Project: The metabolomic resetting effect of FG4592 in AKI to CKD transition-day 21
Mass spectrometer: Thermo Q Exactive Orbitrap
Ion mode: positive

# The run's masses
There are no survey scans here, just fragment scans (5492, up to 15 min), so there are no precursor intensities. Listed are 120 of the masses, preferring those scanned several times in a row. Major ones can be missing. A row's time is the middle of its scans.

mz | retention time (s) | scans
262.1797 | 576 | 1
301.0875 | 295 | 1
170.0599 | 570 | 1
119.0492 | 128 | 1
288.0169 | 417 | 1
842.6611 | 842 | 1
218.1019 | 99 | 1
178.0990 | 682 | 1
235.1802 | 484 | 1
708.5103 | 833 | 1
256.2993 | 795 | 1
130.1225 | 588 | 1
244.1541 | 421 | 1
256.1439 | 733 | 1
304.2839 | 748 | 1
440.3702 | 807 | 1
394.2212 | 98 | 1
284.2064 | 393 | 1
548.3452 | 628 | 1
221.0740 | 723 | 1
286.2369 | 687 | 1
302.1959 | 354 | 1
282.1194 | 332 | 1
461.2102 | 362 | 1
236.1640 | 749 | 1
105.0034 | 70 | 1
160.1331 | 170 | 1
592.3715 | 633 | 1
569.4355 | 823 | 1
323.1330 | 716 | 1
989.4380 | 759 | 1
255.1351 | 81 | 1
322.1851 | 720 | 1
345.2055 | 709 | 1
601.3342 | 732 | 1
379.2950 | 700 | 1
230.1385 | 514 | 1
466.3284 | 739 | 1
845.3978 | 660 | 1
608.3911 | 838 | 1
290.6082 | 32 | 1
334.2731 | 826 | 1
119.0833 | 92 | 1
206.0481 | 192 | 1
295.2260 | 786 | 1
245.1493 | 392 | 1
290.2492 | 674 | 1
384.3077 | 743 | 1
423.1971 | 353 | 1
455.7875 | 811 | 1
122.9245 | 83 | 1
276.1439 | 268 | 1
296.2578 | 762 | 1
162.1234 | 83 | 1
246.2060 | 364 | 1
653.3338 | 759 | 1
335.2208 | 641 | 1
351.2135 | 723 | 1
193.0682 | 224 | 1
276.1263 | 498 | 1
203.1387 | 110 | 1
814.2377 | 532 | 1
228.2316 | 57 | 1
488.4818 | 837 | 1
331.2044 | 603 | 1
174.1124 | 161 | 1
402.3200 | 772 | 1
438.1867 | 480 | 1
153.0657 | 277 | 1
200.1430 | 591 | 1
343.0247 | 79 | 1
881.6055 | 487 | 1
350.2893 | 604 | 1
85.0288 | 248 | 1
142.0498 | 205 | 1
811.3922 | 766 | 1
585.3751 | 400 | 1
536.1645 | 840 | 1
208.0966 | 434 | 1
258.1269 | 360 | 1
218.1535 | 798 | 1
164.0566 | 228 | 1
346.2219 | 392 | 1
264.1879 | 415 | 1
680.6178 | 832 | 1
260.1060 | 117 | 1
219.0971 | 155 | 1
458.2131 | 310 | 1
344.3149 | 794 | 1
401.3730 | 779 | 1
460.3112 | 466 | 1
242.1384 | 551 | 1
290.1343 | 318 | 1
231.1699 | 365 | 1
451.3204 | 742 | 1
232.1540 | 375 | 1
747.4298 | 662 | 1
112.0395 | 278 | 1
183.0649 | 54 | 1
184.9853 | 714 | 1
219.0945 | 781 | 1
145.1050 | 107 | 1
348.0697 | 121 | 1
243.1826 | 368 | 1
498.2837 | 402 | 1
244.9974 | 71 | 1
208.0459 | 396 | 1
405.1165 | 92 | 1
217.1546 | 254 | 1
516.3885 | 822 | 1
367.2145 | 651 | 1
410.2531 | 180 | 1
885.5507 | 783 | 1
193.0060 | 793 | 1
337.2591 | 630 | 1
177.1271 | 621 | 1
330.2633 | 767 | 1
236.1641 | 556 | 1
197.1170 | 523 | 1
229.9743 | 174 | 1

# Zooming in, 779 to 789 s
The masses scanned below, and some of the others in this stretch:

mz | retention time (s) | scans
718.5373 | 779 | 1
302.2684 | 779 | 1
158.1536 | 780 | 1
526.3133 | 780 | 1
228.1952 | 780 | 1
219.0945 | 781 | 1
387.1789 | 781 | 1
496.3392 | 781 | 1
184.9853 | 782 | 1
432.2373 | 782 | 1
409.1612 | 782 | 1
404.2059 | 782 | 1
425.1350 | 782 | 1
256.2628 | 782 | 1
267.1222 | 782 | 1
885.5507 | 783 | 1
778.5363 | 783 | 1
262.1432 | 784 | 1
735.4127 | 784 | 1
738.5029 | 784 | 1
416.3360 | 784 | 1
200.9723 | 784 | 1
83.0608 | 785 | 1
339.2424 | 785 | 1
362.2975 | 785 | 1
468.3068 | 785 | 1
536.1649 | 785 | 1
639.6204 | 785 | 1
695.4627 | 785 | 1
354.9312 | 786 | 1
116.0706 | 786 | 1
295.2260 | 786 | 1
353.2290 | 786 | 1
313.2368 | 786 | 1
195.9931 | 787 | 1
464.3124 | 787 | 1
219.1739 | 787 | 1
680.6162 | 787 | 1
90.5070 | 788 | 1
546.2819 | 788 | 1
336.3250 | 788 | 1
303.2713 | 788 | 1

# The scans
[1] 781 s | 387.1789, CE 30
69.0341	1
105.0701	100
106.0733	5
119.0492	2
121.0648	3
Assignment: Tentatively Cc1ccc(C2OC3COC(c4ccc(C)cc4)OC3C(C(O)CO)O2)cc1 (C22H26O6, [M+H]+).
Candidates for C22H26O6 [M+H]+, with the chance of each: Cc1ccc(C2OC3COC(c4ccc(C)cc4)OC3C(C(O)CO)O2)cc1: 0.51; Cc1ccc(C2OCC(C3OC(c4ccc(C)cc4)OC3C(O)CO)O2)cc1: 0.05; Cc1ccc(C2OCC(C(O)C(O)C3COC(c4ccc(C)cc4)O3)O2)cc1: 0.04; other: 0.40
Peak assignments: 105.0701 C8H9+

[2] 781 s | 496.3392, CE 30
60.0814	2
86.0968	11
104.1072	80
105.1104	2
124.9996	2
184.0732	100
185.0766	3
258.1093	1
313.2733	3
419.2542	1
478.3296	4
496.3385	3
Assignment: Level 3: LPC 16:0 | C24H50NO7P | [M+H]+.
Peak assignments: 86.0968 C5H12N+; 104.1072 C5H14NO+; 184.0732 C5H15NO4P+; 478.3296 C24H49NO6P+ (H2O lost); 496.3385 precursor

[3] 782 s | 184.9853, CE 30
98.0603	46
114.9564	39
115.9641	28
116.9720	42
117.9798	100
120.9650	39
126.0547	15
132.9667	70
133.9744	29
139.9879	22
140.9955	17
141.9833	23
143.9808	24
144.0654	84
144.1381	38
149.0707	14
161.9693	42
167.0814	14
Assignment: Reads as inorganic or metal-containing ion.

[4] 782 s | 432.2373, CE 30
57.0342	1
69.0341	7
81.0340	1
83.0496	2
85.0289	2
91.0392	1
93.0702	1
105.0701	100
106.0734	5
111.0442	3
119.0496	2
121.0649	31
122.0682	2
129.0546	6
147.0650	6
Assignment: Ion formula C24H34NO6+; adduct and structure open.
Peak assignments: 69.0341 C4H5O+; 105.0701 C8H9+; 121.0649 C8H9O+; 129.0546 C6H9O3+; 147.0650 C6H11O4+

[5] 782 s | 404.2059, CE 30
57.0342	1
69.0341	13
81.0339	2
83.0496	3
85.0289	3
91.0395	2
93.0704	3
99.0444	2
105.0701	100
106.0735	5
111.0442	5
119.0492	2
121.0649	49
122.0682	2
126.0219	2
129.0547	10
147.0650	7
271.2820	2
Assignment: Elutes with scan 1, and together they fit one molecule, C22H26O6, as [M+H]+ there and [M+NH4]+ here. That would make the ion C22H30NO6+.
Candidates for C22H26O6 [M+NH4]+, with the chance of each: Cc1ccc(C2OC3COC(c4ccc(C)cc4)OC3C(C(O)CO)O2)cc1: 0.47; Cc1ccc(C2OCC(C(O)C(O)C3COC(c4ccc(C)cc4)O3)O2)cc1: 0.09; Cc1ccccc1C1OC2COC(c3ccccc3C)OC2C(C(O)CO)O1: 0.04; Cc1ccc(C2OCC(C3OC(c4ccc(C)cc4)OC3C(O)CO)O2)cc1: 0.03; other: 0.37
Peak assignments: 69.0341 C4H5O+; 105.0701 C8H9+; 111.0442 C6H7O2+; 121.0649 C8H9O+; 129.0547 C6H9O3+; 147.0650 C6H11O4+

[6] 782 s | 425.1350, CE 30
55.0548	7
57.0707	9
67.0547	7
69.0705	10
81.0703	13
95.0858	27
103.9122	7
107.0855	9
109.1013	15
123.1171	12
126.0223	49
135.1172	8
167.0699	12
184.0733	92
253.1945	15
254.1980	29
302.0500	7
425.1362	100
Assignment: Elutes with scan 1, and together they fit one molecule, C22H26O6, as [M+H]+ there and [M+K]+ here. Going by this scan only: Small ions: 135.1172 C10H15+, 123.1171 C9H15+, 109.1013 C8H13+, 107.0855 C8H11+, 95.0858 C7H11+, 81.0703 C6H9+, 69.0705 C5H9+, 67.0547 C5H7+, 55.0548 C4H7+. Formula: undetermined. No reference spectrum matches.

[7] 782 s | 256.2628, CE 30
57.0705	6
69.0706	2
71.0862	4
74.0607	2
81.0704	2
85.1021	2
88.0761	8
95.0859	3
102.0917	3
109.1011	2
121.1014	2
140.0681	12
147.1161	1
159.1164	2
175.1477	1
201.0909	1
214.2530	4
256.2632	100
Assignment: Likely formula C16H33NO ([M+H]+, ion C16H34NO+).
Peak assignments: 57.0705 C4H9+; 69.0706 C5H9+; 71.0862 C5H11+; 74.0607 C3H8NO+; 81.0704 C6H9+; 85.1021 C6H13+; 88.0761 C4H10NO+; 95.0859 C7H11+; 102.0917 C5H12NO+; 109.1011 C8H13+; 121.1014 C9H13+; 214.2530 C14H32N+ (C2H2O lost); 256.2632 precursor

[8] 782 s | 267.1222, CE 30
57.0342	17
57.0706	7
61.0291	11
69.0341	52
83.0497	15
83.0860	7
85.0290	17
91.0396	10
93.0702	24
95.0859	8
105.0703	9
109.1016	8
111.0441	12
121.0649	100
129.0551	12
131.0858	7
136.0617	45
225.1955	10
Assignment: Ion formula C14H19O5+; adduct and structure open.
Candidates for C14H20O6 [M+H-H2O]+, with the chance of each: Cc1ccc(C2OC(CO)C(O)C(C(O)CO)O2)cc1: 0.06; Cc1ccc(C2OCC(O)C(C(O)C(O)CO)O2)cc1: 0.06; other: 0.88
Peak assignments: 57.0342 C3H5O+; 57.0706 C4H9+; 61.0291 C2H5O2+; 69.0341 C4H5O+; 83.0497 C5H7O+; 83.0860 C6H11+; 85.0290 C4H5O2+; 91.0396 C3H7O3+; 93.0702 C7H9+; 95.0859 C7H11+; 105.0703 C8H9+; 109.1016 C8H13+; 111.0441 C6H7O2+; 121.0649 C8H9O+; 129.0551 C6H9O3+; 131.0858 C10H11+

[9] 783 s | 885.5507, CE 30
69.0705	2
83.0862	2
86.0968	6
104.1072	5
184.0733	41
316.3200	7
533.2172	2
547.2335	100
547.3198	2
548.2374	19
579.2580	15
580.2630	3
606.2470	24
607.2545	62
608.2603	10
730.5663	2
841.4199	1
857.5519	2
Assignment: Small ions: 104.1072 C5H14NO+, 86.0968 C5H12N+. Formula: undetermined. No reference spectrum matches.

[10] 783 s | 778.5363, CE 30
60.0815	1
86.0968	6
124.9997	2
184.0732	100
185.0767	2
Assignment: Level 3: PC 36:6 | C44H76NO8P | [M+H]+. Sum composition; the individual chains are not resolved.
Peak assignments: 86.0968 C5H12N+; 184.0732 C5H15NO4P+

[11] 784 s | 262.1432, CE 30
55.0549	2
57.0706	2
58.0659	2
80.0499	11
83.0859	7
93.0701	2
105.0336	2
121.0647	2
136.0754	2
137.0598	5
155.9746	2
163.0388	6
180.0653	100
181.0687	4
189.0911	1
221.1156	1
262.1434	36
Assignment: Tentative composition C15H20NO3+.
Peak assignments: 80.0499 C5H6N+; 83.0859 C6H11+; 137.0598 C8H9O2+; 163.0388 C9H7O3+ (C6H13N lost); 180.0653 C9H10NO3+ (C6H10 lost); 262.1434 precursor

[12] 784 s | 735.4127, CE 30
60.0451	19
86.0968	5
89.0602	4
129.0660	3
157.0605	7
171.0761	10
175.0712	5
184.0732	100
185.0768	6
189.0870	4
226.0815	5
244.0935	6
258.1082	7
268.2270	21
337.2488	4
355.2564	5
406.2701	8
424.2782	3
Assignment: Small ions: 157.0605 C6H9N2O3+, 60.0451 C2H6NO+. Formula: undetermined. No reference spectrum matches.

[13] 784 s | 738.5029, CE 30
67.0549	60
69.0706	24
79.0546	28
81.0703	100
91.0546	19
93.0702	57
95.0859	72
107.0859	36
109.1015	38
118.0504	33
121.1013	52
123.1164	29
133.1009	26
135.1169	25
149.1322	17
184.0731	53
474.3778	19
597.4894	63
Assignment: Ion formula C41H73NO8P+; adduct and structure open.
Peak assignments: 67.0549 C5H7+; 69.0706 C5H9+; 79.0546 C6H7+; 81.0703 C6H9+; 91.0546 C7H7+; 93.0702 C7H9+; 95.0859 C7H11+; 107.0859 C8H11+; 109.1015 C8H13+; 118.0504 C4H8NO3+; 121.1013 C9H13+; 123.1164 C9H15+; 133.1009 C10H13+; 135.1169 C10H15+; 149.1322 C11H17+; 184.0731 C5H15NO4P+; 597.4894 C39H65O4+

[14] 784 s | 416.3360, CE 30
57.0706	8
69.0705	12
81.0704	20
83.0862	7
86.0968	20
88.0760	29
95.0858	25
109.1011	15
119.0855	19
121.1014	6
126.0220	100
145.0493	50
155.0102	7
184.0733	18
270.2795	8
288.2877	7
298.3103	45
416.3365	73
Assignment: Ion formula C23H46NO5+; adduct and structure open. This scan alone may not settle the call.
Peak assignments: 57.0706 C4H9+; 69.0705 C5H9+; 81.0704 C6H9+; 83.0862 C6H11+; 86.0968 C5H12N+; 88.0760 C4H10NO+; 95.0858 C7H11+; 109.1011 C8H13+; 119.0855 C9H11+; 121.1014 C9H13+; 145.0493 C6H9O4+; 270.2795 C17H36NO+; 298.3103 C19H40NO+; 416.3365 precursor

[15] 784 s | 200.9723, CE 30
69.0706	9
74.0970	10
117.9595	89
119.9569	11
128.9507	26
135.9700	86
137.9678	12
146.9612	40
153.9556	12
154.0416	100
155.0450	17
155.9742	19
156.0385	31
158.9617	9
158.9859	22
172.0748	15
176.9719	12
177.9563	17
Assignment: Reads as inorganic or metal-containing ion. The spectrum may be mixed.

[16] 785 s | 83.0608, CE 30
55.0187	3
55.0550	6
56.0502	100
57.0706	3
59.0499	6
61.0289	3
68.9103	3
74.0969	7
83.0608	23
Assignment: Precursor loses HCN to 56.0502. Formula: undetermined. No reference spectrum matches.

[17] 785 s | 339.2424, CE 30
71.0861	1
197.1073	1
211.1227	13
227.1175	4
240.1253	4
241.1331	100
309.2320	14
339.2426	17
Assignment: Ion formula C22H31N2O+; adduct and structure open.
Peak assignments: 211.1227 C14H15N2+; 227.1175 C14H15N2O+; 241.1331 C15H17N2O+ (C7H14 lost); 339.2426 precursor

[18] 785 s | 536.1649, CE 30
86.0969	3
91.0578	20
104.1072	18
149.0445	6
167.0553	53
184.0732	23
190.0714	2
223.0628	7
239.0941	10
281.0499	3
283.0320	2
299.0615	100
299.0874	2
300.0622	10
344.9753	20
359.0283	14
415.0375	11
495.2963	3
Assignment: Reads as siloxane background ion.

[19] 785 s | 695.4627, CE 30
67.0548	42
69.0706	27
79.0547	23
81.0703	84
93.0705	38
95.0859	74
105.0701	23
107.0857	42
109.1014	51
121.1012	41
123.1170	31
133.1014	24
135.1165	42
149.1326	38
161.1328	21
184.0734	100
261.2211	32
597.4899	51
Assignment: Precursor loses H3PO4 to 597.4899. Ranked ion formulas (unconfirmed): C39H68O8P+, score 0.81; C41H63N2O7+, score 0.13. Top candidate: [M+H]+ of C39H67O8P. If C39H68O8P+: assigned ions: 597.4899 C39H65O4+, 261.2211 C18H29O+, 161.1328 C12H17+, 149.1326 C11H17+, 135.1165 C10H15+, 133.1014 C10H13+, 123.1170 C9H15+, 121.1012 C9H13+, 109.1014 C8H13+, 107.0857 C8H11+, 105.0701 C8H9+, 95.0859 C7H11+, 93.0705 C7H9+, 81.0703 C6H9+, 79.0547 C6H7+, 69.0706 C5H9+, 67.0548 C5H7+. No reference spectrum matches.

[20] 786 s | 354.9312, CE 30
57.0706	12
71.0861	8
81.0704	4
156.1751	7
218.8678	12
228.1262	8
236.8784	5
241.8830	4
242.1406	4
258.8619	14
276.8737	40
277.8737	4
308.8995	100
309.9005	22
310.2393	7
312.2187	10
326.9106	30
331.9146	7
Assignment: Reads as inorganic or metal-containing ion.

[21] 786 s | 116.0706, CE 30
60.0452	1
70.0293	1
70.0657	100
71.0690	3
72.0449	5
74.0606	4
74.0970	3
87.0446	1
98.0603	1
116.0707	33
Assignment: Ion formula C5H10NO2+; adduct and structure open. May be an in-source fragment.
Peak assignments: 70.0657 C4H8N+ (CH2O2 lost); 72.0449 C3H6NO+ (C2H4O lost); 74.0606 C3H8NO+ (C2H2O lost); 116.0707 precursor

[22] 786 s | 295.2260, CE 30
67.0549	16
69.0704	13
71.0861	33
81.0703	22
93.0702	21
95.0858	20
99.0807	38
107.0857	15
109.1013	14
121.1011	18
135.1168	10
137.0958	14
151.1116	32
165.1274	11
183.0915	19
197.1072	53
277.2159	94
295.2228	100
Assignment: Precursor loses H2O to 277.2159. Small ions: 165.1274 C11H17O+, 151.1116 C10H15O+, 135.1168 C10H15+, 121.1011 C9H13+, 109.1013 C8H13+, 107.0857 C8H11+, 99.0807 C6H11O+, 95.0858 C7H11+, 93.0702 C7H9+, 81.0703 C6H9+, 71.0861 C5H11+, 69.0704 C5H9+, 67.0549 C5H7+. Formula: undetermined. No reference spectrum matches.

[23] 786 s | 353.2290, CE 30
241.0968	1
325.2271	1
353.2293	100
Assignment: Ion formula C18H34NaO5+; adduct and structure open. Another ion of the same compound would help confirm this.

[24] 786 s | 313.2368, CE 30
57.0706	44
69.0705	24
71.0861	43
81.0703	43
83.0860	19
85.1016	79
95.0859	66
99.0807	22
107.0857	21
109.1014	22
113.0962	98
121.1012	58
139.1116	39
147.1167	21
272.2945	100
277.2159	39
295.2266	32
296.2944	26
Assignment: Tentative composition C18H33O4+.
Peak assignments: 57.0706 C4H9+; 69.0705 C5H9+; 71.0861 C5H11+; 81.0703 C6H9+; 83.0860 C6H11+; 85.1016 C6H13+; 95.0859 C7H11+; 99.0807 C6H11O+; 107.0857 C8H11+; 109.1014 C8H13+; 113.0962 C7H13O+; 121.1012 C9H13+; 139.1116 C9H15O+; 147.1167 C11H15+; 277.2159 C18H29O2+ (2 H2O lost); 295.2266 C18H31O3+ (H2O lost)

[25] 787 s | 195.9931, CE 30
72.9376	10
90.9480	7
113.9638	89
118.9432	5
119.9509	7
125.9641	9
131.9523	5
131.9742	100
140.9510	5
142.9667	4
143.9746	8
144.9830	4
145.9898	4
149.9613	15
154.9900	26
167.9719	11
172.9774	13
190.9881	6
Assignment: Reads as inorganic or metal-containing ion.

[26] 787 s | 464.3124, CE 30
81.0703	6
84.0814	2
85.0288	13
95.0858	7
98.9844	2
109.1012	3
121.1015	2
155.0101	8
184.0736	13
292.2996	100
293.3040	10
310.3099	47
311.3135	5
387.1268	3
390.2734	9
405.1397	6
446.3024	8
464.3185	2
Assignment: Lipid LPE O-18:2 (C23H46NO6P, [M+H]+); chains and positions are not fixed.
Peak assignments: 81.0703 C6H9+; 85.0288 C4H5O2+; 95.0858 C7H11+; 155.0101 C3H8O5P+; 184.0736 C5H15NO4P+; 292.2996 C20H38N+; 446.3024 C23H45NO5P+ (H2O lost); 464.3185 precursor

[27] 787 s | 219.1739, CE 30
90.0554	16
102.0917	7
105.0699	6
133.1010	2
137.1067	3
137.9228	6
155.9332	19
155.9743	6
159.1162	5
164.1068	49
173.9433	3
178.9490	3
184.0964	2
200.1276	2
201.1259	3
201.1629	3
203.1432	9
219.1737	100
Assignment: Tentative composition C15H23O+.

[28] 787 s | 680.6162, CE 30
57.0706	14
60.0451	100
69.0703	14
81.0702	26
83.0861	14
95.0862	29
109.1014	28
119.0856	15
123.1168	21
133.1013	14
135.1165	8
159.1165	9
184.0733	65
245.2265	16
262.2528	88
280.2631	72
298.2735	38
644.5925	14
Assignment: Small ions: 135.1165 C10H15+, 133.1013 C10H13+, 123.1168 C9H15+, 119.0856 C9H11+, 109.1014 C8H13+, 95.0862 C7H11+, 83.0861 C6H11+, 81.0702 C6H9+, 69.0703 C5H9+. Formula: undetermined. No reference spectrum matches.

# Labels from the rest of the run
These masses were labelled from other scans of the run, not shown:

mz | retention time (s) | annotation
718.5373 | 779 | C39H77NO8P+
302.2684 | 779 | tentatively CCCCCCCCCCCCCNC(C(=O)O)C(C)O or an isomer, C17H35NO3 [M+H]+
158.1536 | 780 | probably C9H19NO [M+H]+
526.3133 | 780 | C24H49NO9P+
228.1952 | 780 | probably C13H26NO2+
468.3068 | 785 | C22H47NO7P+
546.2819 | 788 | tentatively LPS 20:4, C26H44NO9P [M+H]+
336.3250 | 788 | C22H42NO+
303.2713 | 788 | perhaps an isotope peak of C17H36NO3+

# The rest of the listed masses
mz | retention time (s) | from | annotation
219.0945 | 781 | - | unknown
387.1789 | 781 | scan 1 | tentatively Cc1ccc(C2OC3COC(c4ccc(C)cc4)OC3C(C(O)CO)O2)cc1, C22H26O6 [M+H]+
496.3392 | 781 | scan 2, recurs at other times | LPC 16:0, C24H50NO7P [M+H]+ (perhaps background, or a peak's tail)
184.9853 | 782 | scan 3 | probably an inorganic or metal-containing ion
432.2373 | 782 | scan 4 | C24H34NO6+
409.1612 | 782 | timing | probably [M+Na]+ of the molecule that gives 387.1789 (C22H26O6)
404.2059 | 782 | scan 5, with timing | probably [M+NH4]+ of the molecule that gives 387.1789 (C22H26O6)
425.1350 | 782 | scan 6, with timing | probably [M+K]+ of the molecule that gives 387.1789 (C22H26O6)
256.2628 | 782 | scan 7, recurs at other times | probably C16H33NO [M+H]+ (perhaps background, or a peak's tail)
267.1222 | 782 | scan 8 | C14H19O5+
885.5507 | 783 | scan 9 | unknown
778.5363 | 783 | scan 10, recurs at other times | PC 36:6, C44H76NO8P [M+H]+ (perhaps background, or a peak's tail)
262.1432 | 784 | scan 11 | tentatively C15H20NO3+
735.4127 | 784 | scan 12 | unknown
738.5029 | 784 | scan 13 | C41H73NO8P+
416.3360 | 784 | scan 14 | probably C23H46NO5+
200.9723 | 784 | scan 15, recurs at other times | probably an inorganic or metal-containing ion (perhaps background, or a peak's tail)
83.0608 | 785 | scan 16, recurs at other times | unknown (perhaps background, or a peak's tail)
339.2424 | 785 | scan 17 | C22H31N2O+
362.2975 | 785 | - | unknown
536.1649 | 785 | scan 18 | probably a siloxane background ion
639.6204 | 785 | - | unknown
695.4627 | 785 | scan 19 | unknown
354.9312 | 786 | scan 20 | probably an inorganic or metal-containing ion
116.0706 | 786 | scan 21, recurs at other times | C5H10NO2+ (perhaps background, or a peak's tail)
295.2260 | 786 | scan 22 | unknown
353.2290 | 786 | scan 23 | probably C18H34NaO5+
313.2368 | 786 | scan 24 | tentatively C18H33O4+
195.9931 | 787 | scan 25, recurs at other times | probably an inorganic or metal-containing ion (perhaps background, or a peak's tail)
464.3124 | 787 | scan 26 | LPE O-18:2, C23H46NO6P [M+H]+
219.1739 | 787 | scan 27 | tentatively C15H23O+
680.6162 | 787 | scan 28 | unknown
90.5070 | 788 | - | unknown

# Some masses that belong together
- At 781 s, 4 masses probably come from one molecule, tentatively Cc1ccc(C2OC3COC(c4ccc(C)cc4)OC3C(C(O)CO)O2)cc1 (C22H26O6): 387.1789 [M+H]+, 409.1612 [M+Na]+, 404.2059 [M+NH4]+ and 425.1350 [M+K]+.